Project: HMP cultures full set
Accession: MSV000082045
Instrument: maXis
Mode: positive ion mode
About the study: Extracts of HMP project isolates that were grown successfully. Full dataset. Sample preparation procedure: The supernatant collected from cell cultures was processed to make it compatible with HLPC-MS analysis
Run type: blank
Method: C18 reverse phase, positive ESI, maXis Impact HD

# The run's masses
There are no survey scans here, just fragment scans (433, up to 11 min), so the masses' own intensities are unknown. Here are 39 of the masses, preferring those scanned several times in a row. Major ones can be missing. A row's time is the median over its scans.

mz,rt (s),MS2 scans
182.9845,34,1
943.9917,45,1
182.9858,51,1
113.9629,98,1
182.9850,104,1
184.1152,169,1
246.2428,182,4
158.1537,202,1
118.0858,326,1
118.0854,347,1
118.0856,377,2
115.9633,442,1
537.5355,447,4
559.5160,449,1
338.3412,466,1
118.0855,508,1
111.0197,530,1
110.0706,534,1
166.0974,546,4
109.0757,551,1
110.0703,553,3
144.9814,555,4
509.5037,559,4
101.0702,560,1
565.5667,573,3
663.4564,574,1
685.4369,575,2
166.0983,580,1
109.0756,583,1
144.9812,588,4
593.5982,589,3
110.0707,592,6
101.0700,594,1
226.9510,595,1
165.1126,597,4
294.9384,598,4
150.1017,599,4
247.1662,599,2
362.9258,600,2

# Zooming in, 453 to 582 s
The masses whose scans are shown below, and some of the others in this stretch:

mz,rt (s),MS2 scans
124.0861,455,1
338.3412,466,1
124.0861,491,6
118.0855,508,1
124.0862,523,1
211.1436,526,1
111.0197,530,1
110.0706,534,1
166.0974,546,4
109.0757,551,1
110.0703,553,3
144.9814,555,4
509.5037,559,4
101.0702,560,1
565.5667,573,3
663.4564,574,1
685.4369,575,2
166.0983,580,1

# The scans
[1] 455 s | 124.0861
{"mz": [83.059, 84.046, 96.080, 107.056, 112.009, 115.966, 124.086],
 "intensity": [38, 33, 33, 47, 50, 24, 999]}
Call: Composition C6H10N3+; not identified further. This scan alone may not settle the call.

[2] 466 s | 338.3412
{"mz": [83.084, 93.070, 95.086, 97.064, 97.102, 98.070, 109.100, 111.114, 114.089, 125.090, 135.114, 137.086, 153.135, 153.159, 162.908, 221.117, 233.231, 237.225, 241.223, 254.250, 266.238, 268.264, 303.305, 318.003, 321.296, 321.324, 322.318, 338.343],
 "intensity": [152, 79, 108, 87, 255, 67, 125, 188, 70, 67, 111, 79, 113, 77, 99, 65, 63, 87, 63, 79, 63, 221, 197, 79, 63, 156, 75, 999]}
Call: Composition C22H44NO+; not identified further.

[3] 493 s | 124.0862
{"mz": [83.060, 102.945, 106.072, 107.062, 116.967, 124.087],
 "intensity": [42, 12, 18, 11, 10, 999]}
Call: Best ion formula, uncertain: C6H10N3+.

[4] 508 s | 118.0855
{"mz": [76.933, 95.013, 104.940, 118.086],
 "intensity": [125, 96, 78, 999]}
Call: Best ion formula, uncertain: C5H12NO2+. This scan alone may not settle the call.

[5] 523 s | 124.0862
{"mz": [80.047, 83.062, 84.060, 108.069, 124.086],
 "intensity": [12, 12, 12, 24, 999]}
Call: Best ion formula, uncertain: C6H10N3+.

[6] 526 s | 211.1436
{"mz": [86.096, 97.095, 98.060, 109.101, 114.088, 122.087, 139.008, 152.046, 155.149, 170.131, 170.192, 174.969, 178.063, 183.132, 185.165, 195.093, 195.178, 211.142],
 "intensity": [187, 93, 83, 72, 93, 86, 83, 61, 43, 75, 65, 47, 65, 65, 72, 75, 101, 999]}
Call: Composition C11H19N2O2+; not identified further. This scan alone may not settle the call.

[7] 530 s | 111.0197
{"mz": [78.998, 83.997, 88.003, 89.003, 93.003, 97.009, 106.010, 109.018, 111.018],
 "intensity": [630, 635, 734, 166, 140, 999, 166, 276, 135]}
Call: Best ion formula, uncertain: C2H8O3P+. This scan alone may not settle the call. Much of the strong signal is not assigned to this ion.

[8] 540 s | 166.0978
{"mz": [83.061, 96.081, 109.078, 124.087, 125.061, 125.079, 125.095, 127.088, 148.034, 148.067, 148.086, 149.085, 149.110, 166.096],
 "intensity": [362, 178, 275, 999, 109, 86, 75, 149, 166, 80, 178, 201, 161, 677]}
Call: Likely formula C8H11N3O ([M+H]+, ion C8H12N3O+). This scan alone may not settle the call. Confidence 0.83.
Ranked candidates for C8H11N3O [M+H]+:
- N-(4,6-dimethylpyrimidin-2-yl)acetamide, CC(=O)Nc1nc(C)cc(C)n1, p=0.15
- not listed, p=0.85
Peaks:
- m/z 83.061 C4H7N2+ loss of C4H5NO
- m/z 96.081 C6H10N+ loss of C2H2N2O
- m/z 124.087 C6H10N3+ loss of C2H2O
- m/z 148.086 C8H10N3+ loss of H2O
- m/z 166.096 C8H12N3O+ (precursor)

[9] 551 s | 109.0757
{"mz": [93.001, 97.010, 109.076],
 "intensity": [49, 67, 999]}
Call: Best ion formula, uncertain: C6H9N2+. This scan alone may not settle the call.

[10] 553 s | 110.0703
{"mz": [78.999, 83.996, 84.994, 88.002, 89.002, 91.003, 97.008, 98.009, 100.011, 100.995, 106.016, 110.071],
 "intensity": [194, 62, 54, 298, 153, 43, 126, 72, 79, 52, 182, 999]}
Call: Composition C5H8N3+; not identified further. This scan alone may not settle the call.

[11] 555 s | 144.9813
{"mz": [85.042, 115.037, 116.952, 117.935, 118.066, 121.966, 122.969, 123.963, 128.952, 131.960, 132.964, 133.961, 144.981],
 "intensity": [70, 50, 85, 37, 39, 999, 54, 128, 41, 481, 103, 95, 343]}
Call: Likely inorganic or metal-containing ion. Confidence 0.80.

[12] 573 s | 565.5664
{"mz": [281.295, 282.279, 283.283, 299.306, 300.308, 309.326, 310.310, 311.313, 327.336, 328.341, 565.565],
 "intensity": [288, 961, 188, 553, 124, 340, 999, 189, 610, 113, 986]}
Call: [M+H]+ of C36H72N2O2; probably N-[2-(hexadecanoylamino)ethyl]octadecanamide, CCCCCCCCCCCCCCCCCC(=O)NCCNC(=O)CCCCCCCCCCCCCCC or a near isomer. Confidence 0.73. Likely class: Fatty Acyls.
Peaks:
- m/z 281.295 C18H37N2+
- m/z 282.279 C18H36NO+
- m/z 299.306 C18H39N2O+
- m/z 309.326 C20H41N2+
- m/z 310.310 C20H40NO+
- m/z 327.336 C20H43N2O+
- m/z 565.565 C36H73N2O2+ (precursor)

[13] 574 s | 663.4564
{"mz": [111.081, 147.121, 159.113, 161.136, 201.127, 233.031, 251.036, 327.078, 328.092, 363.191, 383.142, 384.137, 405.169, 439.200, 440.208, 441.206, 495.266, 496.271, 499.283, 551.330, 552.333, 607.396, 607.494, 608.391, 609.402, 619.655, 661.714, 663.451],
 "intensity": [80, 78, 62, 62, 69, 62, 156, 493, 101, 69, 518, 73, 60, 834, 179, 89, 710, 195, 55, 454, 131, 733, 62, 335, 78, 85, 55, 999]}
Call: [M+H]+ of C42H63O4P, probably Tris(2,4-di-tert-butylphenyl)phosphate, CC(C)(C)c1ccc(OP(=O)(Oc2ccc(C(C)(C)C)cc2C(C)(C)C)Oc2ccc(C(C)(C)C)cc2C(C)(C)C)c(C(C)(C)C)c1. Confidence 0.71. Likely class: Organic phosphoric acids and derivatives.
Ranked candidates for C42H63O4P [M+H]+:
- Tris(2,4-di-tert-butylphenyl)phosphate, CC(C)(C)c1ccc(OP(=O)(Oc2ccc(C(C)(C)C)cc2C(C)(C)C)Oc2ccc(C(C)(C)C)cc2C(C)(C)C)c(C(C)(C)C)c1, p=0.71
- not listed, p=0.29
Peaks:
- m/z 111.081 C7H11O+
- m/z 201.127 C14H17O+
- m/z 383.142 C22H24O4P+
- m/z 439.200 C26H32O4P+
- m/z 440.208 C26H33O4P+•
- m/z 495.266 C30H40O4P+ loss of C12H24
- m/z 551.330 C34H48O4P+ loss of C8H16
- m/z 663.451 C42H64O4P+ (precursor)

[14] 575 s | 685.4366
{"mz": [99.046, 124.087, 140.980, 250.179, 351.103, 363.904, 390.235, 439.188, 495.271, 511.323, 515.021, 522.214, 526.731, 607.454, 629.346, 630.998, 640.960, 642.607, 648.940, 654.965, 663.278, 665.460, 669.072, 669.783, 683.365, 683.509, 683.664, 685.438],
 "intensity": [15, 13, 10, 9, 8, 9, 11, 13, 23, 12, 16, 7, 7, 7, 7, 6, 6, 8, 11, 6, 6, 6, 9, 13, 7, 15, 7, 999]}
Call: Appears at about the same time as scan 13, and the two masses fit one molecule, C42H63O4P, as [M+H]+ there and [M+Na]+ here. The ion is then C42H63NaO4P+.

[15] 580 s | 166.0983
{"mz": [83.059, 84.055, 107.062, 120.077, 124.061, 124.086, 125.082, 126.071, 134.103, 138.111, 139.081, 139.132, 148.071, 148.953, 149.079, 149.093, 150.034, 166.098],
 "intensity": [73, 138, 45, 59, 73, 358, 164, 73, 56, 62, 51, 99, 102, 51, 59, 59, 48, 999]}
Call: Composition C8H12N3O+; not identified further. This scan alone may not settle the call.

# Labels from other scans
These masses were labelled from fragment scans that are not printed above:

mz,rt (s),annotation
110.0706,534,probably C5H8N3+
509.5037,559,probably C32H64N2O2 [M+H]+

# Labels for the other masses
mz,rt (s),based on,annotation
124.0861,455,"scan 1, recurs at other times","probably C6H10N3+ (perhaps background, or a peak's tail)"
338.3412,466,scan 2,probably C22H44NO+
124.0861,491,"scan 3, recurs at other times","tentatively C6H10N3+ (perhaps background, or a peak's tail)"
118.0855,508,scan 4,tentatively C5H12NO2+
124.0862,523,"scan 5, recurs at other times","tentatively C6H10N3+ (perhaps background, or a peak's tail)"
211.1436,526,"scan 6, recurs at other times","probably C11H19N2O2+ (perhaps background, or a peak's tail)"
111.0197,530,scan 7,tentatively C2H8O3P+ (the spectrum may be mixed)
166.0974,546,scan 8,probably C8H11N3O [M+H]+
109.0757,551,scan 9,tentatively C6H9N2+
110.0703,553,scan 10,probably C5H8N3+
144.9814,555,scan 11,probably an inorganic or metal-containing ion
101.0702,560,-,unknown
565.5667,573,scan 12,"likely N-[2-(hexadecanoylamino)ethyl]octadecanamide or an isomer, C36H72N2O2 [M+H]+, usually a lab contaminant"
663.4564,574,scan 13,"likely Tris(2,4-di-tert-butylphenyl)phosphate, C42H63O4P [M+H]+, usually a lab contaminant"
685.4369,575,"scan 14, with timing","probably [M+Na]+ of the molecule that gives 663.4564 (likely Tris(2,4-di-tert-butylphenyl)phosphate), usually a lab contaminant"
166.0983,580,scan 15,probably C8H12N3O+

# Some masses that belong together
- At 574 s, 2 masses probably come from one molecule, likely Tris(2,4-di-tert-butylphenyl)phosphate (C42H63O4P), usually a lab contaminant: 663.4564 [M+H]+ and 685.4369 [M+Na]+.